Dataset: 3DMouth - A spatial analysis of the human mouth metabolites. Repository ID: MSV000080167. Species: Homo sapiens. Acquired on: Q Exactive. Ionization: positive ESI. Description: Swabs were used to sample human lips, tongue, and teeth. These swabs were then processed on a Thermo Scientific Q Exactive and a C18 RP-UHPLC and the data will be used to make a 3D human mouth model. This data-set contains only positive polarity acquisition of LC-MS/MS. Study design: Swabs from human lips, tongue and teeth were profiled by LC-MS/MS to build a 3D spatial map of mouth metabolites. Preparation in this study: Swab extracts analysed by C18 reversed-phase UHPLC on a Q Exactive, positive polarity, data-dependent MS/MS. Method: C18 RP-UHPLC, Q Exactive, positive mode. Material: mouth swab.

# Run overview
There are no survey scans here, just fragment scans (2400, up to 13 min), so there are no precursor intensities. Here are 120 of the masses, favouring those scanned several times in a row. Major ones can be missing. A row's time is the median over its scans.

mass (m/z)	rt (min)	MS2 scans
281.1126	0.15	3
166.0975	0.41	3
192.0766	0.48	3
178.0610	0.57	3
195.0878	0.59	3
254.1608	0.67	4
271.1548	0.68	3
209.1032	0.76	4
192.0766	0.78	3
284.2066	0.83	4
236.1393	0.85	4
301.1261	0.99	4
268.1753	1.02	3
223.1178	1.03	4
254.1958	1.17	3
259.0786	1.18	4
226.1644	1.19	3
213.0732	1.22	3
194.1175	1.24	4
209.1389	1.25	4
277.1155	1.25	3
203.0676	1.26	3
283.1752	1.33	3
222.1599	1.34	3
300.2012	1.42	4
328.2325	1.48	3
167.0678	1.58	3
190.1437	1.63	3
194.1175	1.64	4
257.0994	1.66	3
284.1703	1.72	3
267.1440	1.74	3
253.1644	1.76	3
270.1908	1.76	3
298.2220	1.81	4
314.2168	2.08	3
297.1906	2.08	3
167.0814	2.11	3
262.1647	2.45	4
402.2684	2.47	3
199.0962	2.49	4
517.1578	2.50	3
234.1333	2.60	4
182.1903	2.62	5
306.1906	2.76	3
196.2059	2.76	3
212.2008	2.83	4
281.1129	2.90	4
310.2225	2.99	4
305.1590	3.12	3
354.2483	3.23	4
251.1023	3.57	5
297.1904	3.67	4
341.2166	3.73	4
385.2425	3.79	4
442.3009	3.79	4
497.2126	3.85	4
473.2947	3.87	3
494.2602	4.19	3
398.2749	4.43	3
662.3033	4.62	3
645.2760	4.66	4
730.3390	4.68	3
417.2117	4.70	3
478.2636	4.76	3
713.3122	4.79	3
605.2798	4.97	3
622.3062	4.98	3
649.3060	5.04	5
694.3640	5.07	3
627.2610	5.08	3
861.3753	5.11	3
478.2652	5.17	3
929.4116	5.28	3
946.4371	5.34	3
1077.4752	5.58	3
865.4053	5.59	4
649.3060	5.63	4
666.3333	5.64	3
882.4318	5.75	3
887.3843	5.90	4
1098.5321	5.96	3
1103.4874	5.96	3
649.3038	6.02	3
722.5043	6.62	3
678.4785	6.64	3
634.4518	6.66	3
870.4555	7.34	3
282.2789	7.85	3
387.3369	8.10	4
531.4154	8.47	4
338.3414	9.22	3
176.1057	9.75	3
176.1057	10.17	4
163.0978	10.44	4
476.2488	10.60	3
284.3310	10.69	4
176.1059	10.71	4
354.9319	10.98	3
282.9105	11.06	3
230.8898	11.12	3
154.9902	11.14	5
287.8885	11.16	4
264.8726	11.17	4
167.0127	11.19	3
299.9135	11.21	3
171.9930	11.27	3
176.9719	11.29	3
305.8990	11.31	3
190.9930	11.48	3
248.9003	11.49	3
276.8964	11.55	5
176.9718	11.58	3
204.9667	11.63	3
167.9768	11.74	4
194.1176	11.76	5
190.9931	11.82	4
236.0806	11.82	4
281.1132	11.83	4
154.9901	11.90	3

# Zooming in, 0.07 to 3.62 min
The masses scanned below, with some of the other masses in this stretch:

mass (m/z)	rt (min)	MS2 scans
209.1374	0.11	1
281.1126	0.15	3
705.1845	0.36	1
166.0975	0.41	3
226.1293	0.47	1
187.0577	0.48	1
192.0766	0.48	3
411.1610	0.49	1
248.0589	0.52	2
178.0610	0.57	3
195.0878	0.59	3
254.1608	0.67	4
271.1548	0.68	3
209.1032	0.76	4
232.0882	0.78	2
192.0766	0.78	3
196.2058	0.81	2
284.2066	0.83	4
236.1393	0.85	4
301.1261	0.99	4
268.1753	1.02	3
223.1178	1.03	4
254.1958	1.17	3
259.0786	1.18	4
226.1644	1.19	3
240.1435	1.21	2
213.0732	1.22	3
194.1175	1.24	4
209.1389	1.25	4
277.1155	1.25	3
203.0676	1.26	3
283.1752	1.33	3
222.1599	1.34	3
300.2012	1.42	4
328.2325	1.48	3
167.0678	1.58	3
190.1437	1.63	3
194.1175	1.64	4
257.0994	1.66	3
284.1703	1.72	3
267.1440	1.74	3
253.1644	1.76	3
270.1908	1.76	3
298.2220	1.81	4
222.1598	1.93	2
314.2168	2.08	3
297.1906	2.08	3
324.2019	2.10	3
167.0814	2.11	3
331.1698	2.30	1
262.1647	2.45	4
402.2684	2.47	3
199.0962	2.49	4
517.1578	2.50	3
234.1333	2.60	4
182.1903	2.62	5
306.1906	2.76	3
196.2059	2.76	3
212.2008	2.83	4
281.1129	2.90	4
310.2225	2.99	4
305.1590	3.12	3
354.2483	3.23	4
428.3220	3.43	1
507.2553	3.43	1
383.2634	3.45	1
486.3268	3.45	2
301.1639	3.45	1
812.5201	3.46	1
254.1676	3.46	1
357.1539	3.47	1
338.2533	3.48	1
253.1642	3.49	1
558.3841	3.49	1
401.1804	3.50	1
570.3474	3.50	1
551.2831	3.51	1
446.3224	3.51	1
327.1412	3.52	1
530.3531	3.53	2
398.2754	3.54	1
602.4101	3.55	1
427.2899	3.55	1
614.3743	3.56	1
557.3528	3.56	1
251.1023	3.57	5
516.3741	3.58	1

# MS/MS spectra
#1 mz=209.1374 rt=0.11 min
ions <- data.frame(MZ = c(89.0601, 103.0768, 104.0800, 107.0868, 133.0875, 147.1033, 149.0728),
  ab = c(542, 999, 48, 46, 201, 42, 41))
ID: [M+H]+ of C9H20O5, probably COCCOCCOCCOCCO. Estimated probability 0.71. Class: Organooxygen compounds.
Ranked candidates for C9H20O5 [M+H]+:
  COCCOCCOCCOCCO, p=71%
  none of these, p=29%
Peak assignments:
  147.1033 C7H15O3+ (C2H6O2 lost)
  107.0868 C8H11+
  103.0768 C5H11O2+ (C4H10O3 lost)
  89.0601 C4H9O2+ (C5H12O3 lost)

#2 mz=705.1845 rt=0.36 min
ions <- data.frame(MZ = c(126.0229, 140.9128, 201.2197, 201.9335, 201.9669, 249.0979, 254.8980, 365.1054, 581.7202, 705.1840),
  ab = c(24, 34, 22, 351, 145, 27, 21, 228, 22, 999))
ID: No annotation.

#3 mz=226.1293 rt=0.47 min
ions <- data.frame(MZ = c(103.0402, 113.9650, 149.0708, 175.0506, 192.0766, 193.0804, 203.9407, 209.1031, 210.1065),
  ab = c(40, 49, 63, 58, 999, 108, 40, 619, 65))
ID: Best ion formula, uncertain: C9H16N5O2+. Much of the strong signal is not assigned to this ion.

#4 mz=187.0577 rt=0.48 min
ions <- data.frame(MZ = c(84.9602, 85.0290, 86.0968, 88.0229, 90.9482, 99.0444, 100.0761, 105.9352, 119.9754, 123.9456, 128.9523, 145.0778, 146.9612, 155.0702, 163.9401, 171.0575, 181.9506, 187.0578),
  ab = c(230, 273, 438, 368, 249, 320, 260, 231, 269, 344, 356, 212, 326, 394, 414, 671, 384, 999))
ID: No annotation.

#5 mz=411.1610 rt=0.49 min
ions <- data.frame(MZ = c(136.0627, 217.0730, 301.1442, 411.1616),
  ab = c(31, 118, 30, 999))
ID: Best ion formula, uncertain: C18H28NaO9+. Another ion of the same compound would help confirm this. Estimated probability 0.80.
Peak assignments:
  411.1616 C18H28NaO9+ precursor
  301.1442 C16H22NaO4+ (C2H6O5 lost)
  217.0730 C9H13O6+ (C9H15NaO3 lost)

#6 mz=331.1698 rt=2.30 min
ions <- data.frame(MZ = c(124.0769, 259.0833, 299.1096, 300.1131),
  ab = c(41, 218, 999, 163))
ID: Ion formula C14H28NaO7+; adduct and structure open. Another ion of the same compound would help confirm this.

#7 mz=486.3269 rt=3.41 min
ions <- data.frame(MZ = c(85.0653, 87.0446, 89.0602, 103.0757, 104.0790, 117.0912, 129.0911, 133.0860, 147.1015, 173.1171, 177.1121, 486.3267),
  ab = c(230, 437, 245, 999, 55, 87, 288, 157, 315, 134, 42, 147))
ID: [M+NH4]+ of C22H44O10; best candidate, uncertain: C=CCOCCOCCOCCOCCOCCOCCOCCOCCOCCOC. Estimated probability 0.61. Class: Organooxygen compounds.
Ranked candidates for C22H44O10 [M+NH4]+:
  C=CCOCCOCCOCCOCCOCCOCCOCCOCCOCCOC, p=61%
  none of these, p=39%
Peak assignments:
  486.3267 C22H48NO10+ precursor
  177.1121 C8H17O4+
  173.1171 C9H17O3+
  147.1015 C7H15O3+
  129.0911 C7H13O2+
  117.0912 C6H13O2+
  103.0757 C5H11O2+
  89.0602 C4H9O2+
  87.0446 C4H7O2+
  85.0653 C5H9O+

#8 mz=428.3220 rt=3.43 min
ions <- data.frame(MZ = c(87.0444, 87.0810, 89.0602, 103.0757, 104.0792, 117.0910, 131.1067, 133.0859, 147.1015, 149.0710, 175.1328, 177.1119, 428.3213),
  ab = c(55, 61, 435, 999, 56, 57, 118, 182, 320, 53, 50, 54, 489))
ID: C20H46NO8+; most likely C20H42O8 as [M+NH4]+. No structure assigned. Estimated probability 0.86. Class: Organooxygen compounds.
Ranked candidates for C20H42O8 [M+NH4]+:
  CCC(C)COCCOCCOCCOCCOCCOCCOCCOC, p=19%
  CCCCCOCCOCCOCCOCCOCCOCCOCCOC, p=15%
  CC(C)OCCOCCOCCOCCOCCOCCOCCOC(C)C, p=10%
  none of these, p=56%
Peak assignments:
  428.3213 C20H46NO8+ precursor
  177.1119 C8H17O4+
  175.1328 C9H19O3+
  147.1015 C7H15O3+
  131.1067 C7H15O2+
  117.0910 C6H13O2+
  103.0757 C5H11O2+
  89.0602 C4H9O2+
  87.0810 C5H11O+
  87.0444 C4H7O2+

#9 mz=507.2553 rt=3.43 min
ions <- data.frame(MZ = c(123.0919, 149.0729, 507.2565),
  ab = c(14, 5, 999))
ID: Elutes with scan 7, and the two masses fit one molecule, C22H44O10, as [M+NH4]+ there and [M+K]+ here. That would make the ion C22H44KO10+.

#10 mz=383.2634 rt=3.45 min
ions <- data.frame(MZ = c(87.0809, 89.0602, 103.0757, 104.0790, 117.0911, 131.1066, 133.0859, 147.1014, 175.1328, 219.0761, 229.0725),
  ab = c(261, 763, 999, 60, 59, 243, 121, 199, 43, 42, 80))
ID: [M+H]+ of C18H38O8; best candidate, uncertain: CCCOCCOCCOCCOCCOCCOCCOCCOC. Estimated probability 0.52. Class: Organooxygen compounds.
Ranked candidates for C18H38O8 [M+H]+:
  CCCOCCOCCOCCOCCOCCOCCOCCOC, p=52%
  COCCOCCOCCOCCOCCOCCOCCOC(C)C, p=13%
  none of these, p=35%
Peak assignments:
  175.1328 C9H19O3+
  147.1014 C7H15O3+
  131.1066 C7H15O2+
  117.0911 C6H13O2+
  103.0757 C5H11O2+
  89.0602 C4H9O2+
  87.0809 C5H11O+

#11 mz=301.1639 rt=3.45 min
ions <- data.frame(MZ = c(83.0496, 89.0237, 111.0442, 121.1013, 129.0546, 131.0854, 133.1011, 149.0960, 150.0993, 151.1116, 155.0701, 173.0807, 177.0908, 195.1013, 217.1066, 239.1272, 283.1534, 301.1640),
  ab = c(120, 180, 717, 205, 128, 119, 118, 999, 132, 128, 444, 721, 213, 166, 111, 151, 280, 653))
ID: Best ion formula, uncertain: C15H25O6+. Estimated probability 0.60.
Peak assignments:
  301.1640 C15H25O6+ precursor
  283.1534 C15H23O5+ (H2O lost)
  239.1272 C13H19O4+ (C2H6O2 lost)
  217.1066 C10H17O5+ (C5H8O lost)
  195.1013 C11H15O3+ (C4H10O3 lost)
  173.0807 C8H13O4+ (C7H12O2 lost)
  151.1116 C10H15O+ (C5H10O5 lost)
  149.0960 C10H13O+ (C5H12O5 lost)
  131.0854 C10H11+
  129.0546 C6H9O3+ (C9H16O3 lost)
  121.1013 C9H13+ (C6H12O6 lost)
  111.0442 C6H7O2+ (C9H18O4 lost)
  89.0237 C3H5O3+
  83.0496 C5H7O+

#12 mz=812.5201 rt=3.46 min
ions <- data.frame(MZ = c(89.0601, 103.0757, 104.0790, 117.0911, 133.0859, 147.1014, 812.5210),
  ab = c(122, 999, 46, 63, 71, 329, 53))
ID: [M+NH4]+ of C36H74O18; best candidate, uncertain: COCCOCCOCCOCCOCCOCCOCCOCCOCCOCCOCCOCCOCCOCCOCCOCCOCCOC. Estimated probability 0.58. Class: Organooxygen compounds.
Ranked candidates for C36H74O18 [M+NH4]+:
  COCCOCCOCCOCCOCCOCCOCCOCCOCCOCCOCCOCCOCCOCCOCCOCCOCCOC, p=58%
  COCCOCCOCCOCCOCCOCC(COCCOCCOCCOCCOCCOC)OCCOCCOCCOCCOCCOC, p=5%
  none of these, p=37%
Peak assignments:
  812.5210 C36H78NO18+ precursor
  147.1014 C7H15O3+
  117.0911 C6H13O2+
  103.0757 C5H11O2+
  89.0601 C4H9O2+

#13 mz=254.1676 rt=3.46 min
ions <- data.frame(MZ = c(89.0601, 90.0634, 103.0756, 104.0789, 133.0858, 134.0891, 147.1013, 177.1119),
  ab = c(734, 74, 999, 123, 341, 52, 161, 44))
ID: [M+H]+ of C11H24O6, probably 2,5,8,11,14-Pentaoxahexadecan-16-ol, COCCOCCOCCOCCOCCO. Estimated probability 0.74. Class: Organooxygen compounds. The selected precursor is its M+1 isotope peak.

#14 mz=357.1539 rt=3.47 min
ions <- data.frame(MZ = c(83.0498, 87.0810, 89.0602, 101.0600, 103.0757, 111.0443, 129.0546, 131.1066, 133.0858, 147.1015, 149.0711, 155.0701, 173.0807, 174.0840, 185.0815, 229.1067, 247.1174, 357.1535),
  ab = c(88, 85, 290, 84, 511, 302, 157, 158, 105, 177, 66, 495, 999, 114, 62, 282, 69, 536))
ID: Best ion formula, uncertain: C17H25O8+. Estimated probability 0.75.
Peak assignments:
  357.1535 C17H25O8+ precursor
  247.1174 C11H19O6+ (C6H6O2 lost)
  229.1067 C11H17O5+ (C6H8O3 lost)
  185.0815 C9H13O4+ (C8H12O4 lost)
  173.0807 C8H13O4+ (C9H12O4 lost)
  147.1015 C7H15O3+
  131.1066 C7H15O2+
  129.0546 C6H9O3+
  111.0443 C6H7O2+
  103.0757 C5H11O2+
  101.0600 C5H9O2+
  89.0602 C4H9O2+
  87.0810 C5H11O+
  83.0498 C5H7O+

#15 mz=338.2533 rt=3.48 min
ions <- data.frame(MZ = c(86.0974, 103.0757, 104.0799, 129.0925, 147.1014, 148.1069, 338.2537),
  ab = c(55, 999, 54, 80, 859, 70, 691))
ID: Best ion formula, uncertain: C16H36NO6+. Estimated probability 0.57.
Peak assignments:
  338.2537 C16H36NO6+ precursor
  147.1014 C7H15O3+ (C9H21NO3 lost)
  129.0925 C7H13O2+
  103.0757 C5H11O2+
  86.0974 C5H12N+

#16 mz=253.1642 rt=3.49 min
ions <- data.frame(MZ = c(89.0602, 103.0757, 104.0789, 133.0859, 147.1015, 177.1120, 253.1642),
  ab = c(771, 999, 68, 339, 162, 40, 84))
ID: [M+H]+ of C11H24O6; probably 2,5,8,11,14-Pentaoxahexadecan-16-ol, COCCOCCOCCOCCOCCO or a near isomer. Estimated probability 0.84. Class: Organooxygen compounds.
Ranked candidates for C11H24O6 [M+H]+:
  2,5,8,11,14-Pentaoxahexadecan-16-ol, COCCOCCOCCOCCOCCO, p=48%
  none of these, p=52%
Peak assignments:
  253.1642 C11H25O6+ precursor
  177.1120 C8H17O4+ (C3H8O2 lost)
  147.1015 C7H15O3+ (C4H10O3 lost)
  103.0757 C5H11O2+ (C6H14O4 lost)
  89.0602 C4H9O2+ (C7H16O4 lost)

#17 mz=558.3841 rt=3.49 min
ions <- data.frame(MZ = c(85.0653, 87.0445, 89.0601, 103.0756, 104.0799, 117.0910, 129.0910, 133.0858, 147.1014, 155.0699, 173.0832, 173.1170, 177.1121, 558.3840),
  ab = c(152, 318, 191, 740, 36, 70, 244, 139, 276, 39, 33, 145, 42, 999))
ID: C26H56NO11+; most likely C26H52O11 as [M+NH4]+. No structure assigned. This scan alone may not settle the call. Estimated probability 0.80.
Ranked candidates:
  COCCOCCOCCOCCOCCOCCOCCOCCOCCCCC(=O)OC(C)(C)C as [M+NH4]+ (in silico), p=6%
  CCCNCCOCCOCCOCCOCCOCCOCCOCCOCCOCCOCCOC as [M+H]+, p=5%
  none of these, p=89%
Peak assignments:
  558.3840 C26H56NO11+ precursor
  177.1121 C8H17O4+
  173.1170 C9H17O3+
  173.0832 C8H13O4+
  147.1014 C7H15O3+
  129.0910 C7H13O2+
  117.0910 C6H13O2+
  103.0756 C5H11O2+
  89.0601 C4H9O2+
  87.0445 C4H7O2+
  85.0653 C5H9O+

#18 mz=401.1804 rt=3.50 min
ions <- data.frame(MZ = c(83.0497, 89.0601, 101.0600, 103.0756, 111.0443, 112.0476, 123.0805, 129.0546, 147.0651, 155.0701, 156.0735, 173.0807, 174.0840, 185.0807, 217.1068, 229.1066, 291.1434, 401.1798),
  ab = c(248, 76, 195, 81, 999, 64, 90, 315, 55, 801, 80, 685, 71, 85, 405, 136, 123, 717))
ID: Reads as magnesium adduct ion (MgC13H33N2O8S+). Estimated probability 0.63.

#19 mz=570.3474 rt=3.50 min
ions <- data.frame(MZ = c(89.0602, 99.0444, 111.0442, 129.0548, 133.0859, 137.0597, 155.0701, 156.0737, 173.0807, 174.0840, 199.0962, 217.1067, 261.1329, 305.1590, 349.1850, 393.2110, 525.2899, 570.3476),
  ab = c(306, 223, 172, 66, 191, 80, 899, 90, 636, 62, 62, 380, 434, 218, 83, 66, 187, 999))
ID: Ranked ion formulas (unconfirmed): C26H52NO12+, score 0.29; C33H48NO7+, score 0.12. Mass differences fit C2H7N to 525.2899. Small ions: 89.0602 C4H9O2+. Commonly read as 89.0602 (polyethylene glycol unit), though other structures fit.

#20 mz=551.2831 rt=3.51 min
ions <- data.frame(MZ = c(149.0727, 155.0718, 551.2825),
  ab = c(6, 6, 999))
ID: C24H48KO11+; most likely C24H48O11 as [M+K]+. No structure assigned. Another ion of the same compound would help confirm this. Estimated probability 0.83.
Peak assignments:
  551.2825 C24H48KO11+ precursor
  149.0727 C8H14K+

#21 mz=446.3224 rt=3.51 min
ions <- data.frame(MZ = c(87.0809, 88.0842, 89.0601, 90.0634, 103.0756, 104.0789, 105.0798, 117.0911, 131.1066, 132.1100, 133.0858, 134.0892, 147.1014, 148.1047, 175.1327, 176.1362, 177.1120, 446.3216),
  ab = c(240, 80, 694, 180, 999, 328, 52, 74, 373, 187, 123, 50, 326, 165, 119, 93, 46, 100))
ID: Best ion formula, uncertain: C20H46NO9+. The selected precursor is its M+2 isotope peak. Estimated probability 0.69.

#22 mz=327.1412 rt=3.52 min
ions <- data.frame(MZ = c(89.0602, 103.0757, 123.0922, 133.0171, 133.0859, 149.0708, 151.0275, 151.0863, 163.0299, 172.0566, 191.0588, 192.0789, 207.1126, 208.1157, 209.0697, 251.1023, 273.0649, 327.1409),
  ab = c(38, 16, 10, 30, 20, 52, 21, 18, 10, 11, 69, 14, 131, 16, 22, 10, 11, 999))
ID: Reads as calcium adduct ion (CaC14H27N2O2S+). Estimated probability 0.51.

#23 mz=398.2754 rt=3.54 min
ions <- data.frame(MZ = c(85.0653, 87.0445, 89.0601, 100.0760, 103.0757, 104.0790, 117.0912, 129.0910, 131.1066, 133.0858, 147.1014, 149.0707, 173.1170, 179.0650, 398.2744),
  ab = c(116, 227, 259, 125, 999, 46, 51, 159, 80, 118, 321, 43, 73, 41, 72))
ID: [M+NH4]+ of C18H36O8; best candidate, uncertain: C=CCOCCOCCOCCOCCOCCOCCOCCOC. Estimated probability 0.68. Class: Organooxygen compounds.
Ranked candidates for C18H36O8 [M+NH4]+:
  C=CCOCCOCCOCCOCCOCCOCCOCCOC, p=68%
  none of these, p=32%
Peak assignments:
  398.2744 C18H40NO8+ precursor
  173.1170 C9H17O3+
  147.1014 C7H15O3+
  131.1066 C7H15O2+
  129.0910 C7H13O2+
  117.0912 C6H13O2+
  103.0757 C5H11O2+
  89.0601 C4H9O2+
  87.0445 C4H7O2+
  85.0653 C5H9O+

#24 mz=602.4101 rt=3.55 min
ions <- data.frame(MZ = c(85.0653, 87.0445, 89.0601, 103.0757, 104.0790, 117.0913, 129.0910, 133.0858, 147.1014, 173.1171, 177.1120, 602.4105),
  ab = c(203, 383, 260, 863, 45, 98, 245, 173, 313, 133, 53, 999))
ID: Best ion formula, uncertain: C28H60NO12+. Estimated probability 0.60.
Ranked candidates for C28H56O12 [M+NH4]+:
  C=CCOCCOCCOCCOCCOCCOCCOCCOCCOCCOCCOCCOC(C)C, p=11%
  none of these, p=89%
Peak assignments:
  602.4105 C28H60NO12+ precursor
  177.1120 C8H17O4+
  173.1171 C9H17O3+
  147.1014 C7H15O3+
  129.0910 C7H13O2+
  117.0913 C6H13O2+
  103.0757 C5H11O2+
  89.0601 C4H9O2+
  87.0445 C4H7O2+
  85.0653 C5H9O+

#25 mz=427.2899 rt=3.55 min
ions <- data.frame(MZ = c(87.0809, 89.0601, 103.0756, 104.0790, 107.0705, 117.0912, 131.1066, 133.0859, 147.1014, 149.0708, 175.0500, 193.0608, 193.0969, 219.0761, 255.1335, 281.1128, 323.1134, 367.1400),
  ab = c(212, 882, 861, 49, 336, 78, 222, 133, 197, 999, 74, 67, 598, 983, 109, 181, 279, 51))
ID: Best ion formula, uncertain: C20H43O9+. Much of the strong signal is not assigned to this ion.

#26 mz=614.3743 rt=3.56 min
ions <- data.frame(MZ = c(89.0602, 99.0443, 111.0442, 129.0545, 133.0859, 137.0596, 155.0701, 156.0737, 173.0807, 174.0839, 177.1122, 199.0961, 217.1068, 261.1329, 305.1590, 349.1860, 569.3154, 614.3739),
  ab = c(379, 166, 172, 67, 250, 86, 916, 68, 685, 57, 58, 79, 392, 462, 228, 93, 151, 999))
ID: Ranked ion formulas (unconfirmed): C35H52NO8+, score 0.09. Mass differences fit C2H7N to 569.3154. Small ions: 89.0602 C4H9O2+. Commonly read as 89.0602 (polyethylene glycol unit), though other structures fit.

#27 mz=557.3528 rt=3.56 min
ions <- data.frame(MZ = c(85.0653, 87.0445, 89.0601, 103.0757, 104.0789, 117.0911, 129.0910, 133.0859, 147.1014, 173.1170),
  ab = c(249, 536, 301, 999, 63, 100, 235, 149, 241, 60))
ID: [M+H]+ of C26H52O12; best candidate, uncertain: C=CCOCCOCCOCCOCCOCCOCCOCCOCCOCCOCCOCCOC. Estimated probability 0.61. Class: Organooxygen compounds.
Ranked candidates for C26H52O12 [M+H]+:
  C=CCOCCOCCOCCOCCOCCOCCOCCOCCOCCOCCOCCOC, p=61%
  COCCOCCOCCOCCOCCOCCOCCOCCOCCOCCOC1CCCCO1, p=6%
  C=COCCCOCCOCCOCCOCCOCCOCCOCCOCCOCCOCCOC, p=3%
  none of these, p=30%
Peak assignments:
  173.1170 C9H17O3+
  147.1014 C7H15O3+
  129.0910 C7H13O2+
  117.0911 C6H13O2+
  103.0757 C5H11O2+
  89.0601 C4H9O2+
  87.0445 C4H7O2+
  85.0653 C5H9O+

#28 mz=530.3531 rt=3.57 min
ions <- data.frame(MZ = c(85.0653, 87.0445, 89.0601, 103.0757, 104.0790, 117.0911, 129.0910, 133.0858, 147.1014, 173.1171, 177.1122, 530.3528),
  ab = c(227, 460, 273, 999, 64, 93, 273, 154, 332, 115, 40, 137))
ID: Appears at about the same time as scan 20, and together they fit one molecule, C24H48O11, as [M+K]+ there and [M+NH4]+ here. [M+NH4]+ of C24H48O11; best candidate, uncertain: C=CCOCCOCCOCCOCCOCCOCCOCCOCCOCCOCCOC. Estimated probability 0.53. Class: Organooxygen compounds.
Ranked candidates for C24H48O11 [M+NH4]+:
  C=CCOCCOCCOCCOCCOCCOCCOCCOCCOCCOCCOC, p=53%
  C=COCCCOCCOCCOCCOCCOCCOCCOCCOCCOCCOC, p=3%
  none of these, p=44%
Peak assignments:
  530.3528 C24H52NO11+ precursor
  177.1122 C8H17O4+
  173.1171 C9H17O3+
  147.1014 C7H15O3+
  129.0910 C7H13O2+
  117.0911 C6H13O2+
  103.0757 C5H11O2+
  89.0601 C4H9O2+
  87.0445 C4H7O2+
  85.0653 C5H9O+

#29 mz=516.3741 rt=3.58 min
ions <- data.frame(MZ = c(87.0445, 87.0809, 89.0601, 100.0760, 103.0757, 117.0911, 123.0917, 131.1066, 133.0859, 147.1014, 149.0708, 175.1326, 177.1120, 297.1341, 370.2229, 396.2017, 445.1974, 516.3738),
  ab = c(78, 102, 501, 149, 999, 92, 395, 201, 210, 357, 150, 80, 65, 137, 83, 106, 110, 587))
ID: C24H54NO10+; most likely C24H50O10 as [M+NH4]+. No structure assigned. Estimated probability 0.87. Class: Organooxygen compounds.
Peak assignments:
  516.3738 C24H54NO10+ precursor
  177.1120 C8H17O4+
  175.1326 C9H19O3+
  147.1014 C7H15O3+
  131.1066 C7H15O2+
  117.0911 C6H13O2+
  103.0757 C5H11O2+
  89.0601 C4H9O2+
  87.0809 C5H11O+
  87.0445 C4H7O2+

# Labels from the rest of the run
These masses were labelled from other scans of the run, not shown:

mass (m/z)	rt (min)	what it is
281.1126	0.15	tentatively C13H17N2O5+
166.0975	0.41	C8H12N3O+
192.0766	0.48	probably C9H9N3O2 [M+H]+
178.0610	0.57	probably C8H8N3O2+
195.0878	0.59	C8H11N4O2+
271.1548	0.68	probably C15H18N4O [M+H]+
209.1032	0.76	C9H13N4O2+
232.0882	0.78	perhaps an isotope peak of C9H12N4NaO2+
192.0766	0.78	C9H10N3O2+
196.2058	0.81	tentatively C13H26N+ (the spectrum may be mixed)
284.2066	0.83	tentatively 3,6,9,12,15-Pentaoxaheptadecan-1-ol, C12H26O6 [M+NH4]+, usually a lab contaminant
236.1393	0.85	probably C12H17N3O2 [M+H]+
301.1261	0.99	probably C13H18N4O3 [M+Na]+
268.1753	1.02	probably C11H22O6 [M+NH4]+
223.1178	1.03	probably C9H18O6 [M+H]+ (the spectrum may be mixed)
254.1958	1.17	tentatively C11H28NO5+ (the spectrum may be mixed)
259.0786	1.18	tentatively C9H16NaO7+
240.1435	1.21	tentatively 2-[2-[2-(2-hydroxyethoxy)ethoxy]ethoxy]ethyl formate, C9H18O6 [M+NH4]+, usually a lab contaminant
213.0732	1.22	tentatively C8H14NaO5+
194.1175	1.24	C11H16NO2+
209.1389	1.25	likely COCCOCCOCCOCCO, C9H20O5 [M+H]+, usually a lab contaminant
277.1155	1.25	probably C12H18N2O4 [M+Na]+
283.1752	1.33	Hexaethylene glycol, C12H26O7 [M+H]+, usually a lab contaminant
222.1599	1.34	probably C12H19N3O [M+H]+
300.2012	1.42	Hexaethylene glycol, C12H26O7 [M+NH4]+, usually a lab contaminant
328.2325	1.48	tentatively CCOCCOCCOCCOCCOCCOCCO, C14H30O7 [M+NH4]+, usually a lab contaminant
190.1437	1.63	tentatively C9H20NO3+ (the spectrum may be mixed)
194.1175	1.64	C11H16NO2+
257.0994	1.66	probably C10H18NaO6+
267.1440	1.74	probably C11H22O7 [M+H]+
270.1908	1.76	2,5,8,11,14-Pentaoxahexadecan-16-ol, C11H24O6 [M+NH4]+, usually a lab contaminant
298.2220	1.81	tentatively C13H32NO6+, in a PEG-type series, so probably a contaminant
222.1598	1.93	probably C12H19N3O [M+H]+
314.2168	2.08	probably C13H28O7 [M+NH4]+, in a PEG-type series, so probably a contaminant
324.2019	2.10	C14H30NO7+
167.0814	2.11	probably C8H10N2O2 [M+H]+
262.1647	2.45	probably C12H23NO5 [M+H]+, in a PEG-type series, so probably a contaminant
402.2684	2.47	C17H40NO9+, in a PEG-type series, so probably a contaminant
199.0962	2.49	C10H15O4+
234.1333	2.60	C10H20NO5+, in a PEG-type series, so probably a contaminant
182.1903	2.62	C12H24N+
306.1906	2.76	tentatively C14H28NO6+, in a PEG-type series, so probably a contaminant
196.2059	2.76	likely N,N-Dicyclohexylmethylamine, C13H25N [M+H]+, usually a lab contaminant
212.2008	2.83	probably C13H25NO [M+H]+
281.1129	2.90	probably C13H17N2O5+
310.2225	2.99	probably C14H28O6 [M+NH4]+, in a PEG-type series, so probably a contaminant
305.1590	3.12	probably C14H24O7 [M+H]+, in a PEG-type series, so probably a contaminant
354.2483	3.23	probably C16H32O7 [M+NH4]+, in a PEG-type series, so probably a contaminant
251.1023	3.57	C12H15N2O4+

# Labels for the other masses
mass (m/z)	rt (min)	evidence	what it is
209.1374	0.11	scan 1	likely COCCOCCOCCOCCO, C9H20O5 [M+H]+, usually a lab contaminant
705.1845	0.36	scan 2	no label
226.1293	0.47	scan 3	tentatively C9H16N5O2+ (the spectrum may be mixed)
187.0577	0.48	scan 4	no label
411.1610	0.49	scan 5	tentatively C18H28NaO9+
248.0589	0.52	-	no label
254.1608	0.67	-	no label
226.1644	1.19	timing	probably [M+NH4]+ of the molecule that gives 209.1389 (likely COCCOCCOCCOCCO), usually a lab contaminant
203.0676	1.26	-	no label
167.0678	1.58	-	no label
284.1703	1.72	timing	probably [M+NH4]+ of the molecule that gives 267.1440 (C11H22O7)
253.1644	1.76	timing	probably [M+H]+ of the molecule that gives 270.1908 (2,5,8,11,14-Pentaoxahexadecan-16-ol), usually a lab contaminant
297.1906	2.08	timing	probably [M+H]+ of the molecule that gives 314.2168 (C13H28O7), in a PEG-type series, so probably a contaminant
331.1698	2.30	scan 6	probably C14H28NaO7+
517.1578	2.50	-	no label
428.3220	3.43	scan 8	probably C20H42O8 [M+NH4]+
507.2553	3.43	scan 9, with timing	probably [M+K]+ of the molecule that gives 486.3268 (tentatively C=CCOCCOCCOCCOCCOCCOCCOCCOCCOCCOC), usually a lab contaminant
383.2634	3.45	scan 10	tentatively CCCOCCOCCOCCOCCOCCOCCOCCOC, C18H38O8 [M+H]+, usually a lab contaminant
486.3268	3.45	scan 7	tentatively C=CCOCCOCCOCCOCCOCCOCCOCCOCCOCCOC, C22H44O10 [M+NH4]+, usually a lab contaminant
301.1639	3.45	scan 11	tentatively C15H25O6+
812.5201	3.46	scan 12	tentatively COCCOCCOCCOCCOCCOCCOCCOCCOCCOCCOCCOCCOCCOCCOCCOCCOCCOC, C36H74O18 [M+NH4]+, usually a lab contaminant
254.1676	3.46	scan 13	perhaps an isotope peak of C11H25O6+
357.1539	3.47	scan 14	tentatively C17H25O8+
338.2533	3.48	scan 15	tentatively C16H36NO6+, in a PEG-type series, so probably a contaminant
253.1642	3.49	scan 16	likely 2,5,8,11,14-Pentaoxahexadecan-16-ol or an isomer, C11H24O6 [M+H]+, usually a lab contaminant
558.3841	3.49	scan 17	probably C26H52O11 [M+NH4]+, in a PEG-type series, so probably a contaminant
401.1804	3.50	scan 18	probably a magnesium adduct ion
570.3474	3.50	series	likely a PEG-type polymer or detergent, one of a series 44.026 Da apart in neutral mass
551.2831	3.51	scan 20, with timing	probably [M+K]+ of the molecule that gives 530.3531 (tentatively C=CCOCCOCCOCCOCCOCCOCCOCCOCCOCCOCCOC), usually a lab contaminant
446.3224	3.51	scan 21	perhaps an isotope peak of C20H46NO9+
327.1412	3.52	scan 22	probably a calcium adduct ion
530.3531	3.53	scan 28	tentatively C=CCOCCOCCOCCOCCOCCOCCOCCOCCOCCOCCOC, C24H48O11 [M+NH4]+, usually a lab contaminant
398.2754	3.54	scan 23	tentatively C=CCOCCOCCOCCOCCOCCOCCOCCOC, C18H36O8 [M+NH4]+, usually a lab contaminant
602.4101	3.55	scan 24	tentatively C28H60NO12+, in a PEG-type series, so probably a contaminant
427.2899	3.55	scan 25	tentatively C20H43O9+ (the spectrum may be mixed)
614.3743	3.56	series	likely a PEG-type polymer or detergent, one of a series 44.026 Da apart in neutral mass
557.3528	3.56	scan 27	tentatively C=CCOCCOCCOCCOCCOCCOCCOCCOCCOCCOCCOCCOC, C26H52O12 [M+H]+, usually a lab contaminant
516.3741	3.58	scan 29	probably C24H50O10 [M+NH4]+

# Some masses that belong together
- At 1.25 min, 2 masses probably come from one molecule, likely COCCOCCOCCOCCO (C9H20O5), usually a lab contaminant: 209.1389 [M+H]+ and 226.1644 [M+NH4]+.
- At 1.74 min, 2 masses probably come from one molecule, C11H22O7: 267.1440 [M+H]+ and 284.1703 [M+NH4]+.
- At 1.76 min, 2 masses probably come from one molecule, 2,5,8,11,14-Pentaoxahexadecan-16-ol (C11H24O6), usually a lab contaminant: 270.1908 [M+NH4]+ and 253.1644 [M+H]+.
- At 2.08 min, 2 masses probably come from one molecule, C13H28O7, in a PEG-type series, so probably a contaminant: 314.2168 [M+NH4]+ and 297.1906 [M+H]+.
- At 3.45 min, 2 masses probably come from one molecule, tentatively C=CCOCCOCCOCCOCCOCCOCCOCCOCCOCCOC (C22H44O10), usually a lab contaminant: 486.3268 [M+NH4]+ and 507.2553 [M+K]+.
- At 3.53 min, 2 masses probably come from one molecule, tentatively C=CCOCCOCCOCCOCCOCCOCCOCCOCCOCCOCCOC (C24H48O11), usually a lab contaminant: 530.3531 [M+NH4]+ and 551.2831 [M+K]+.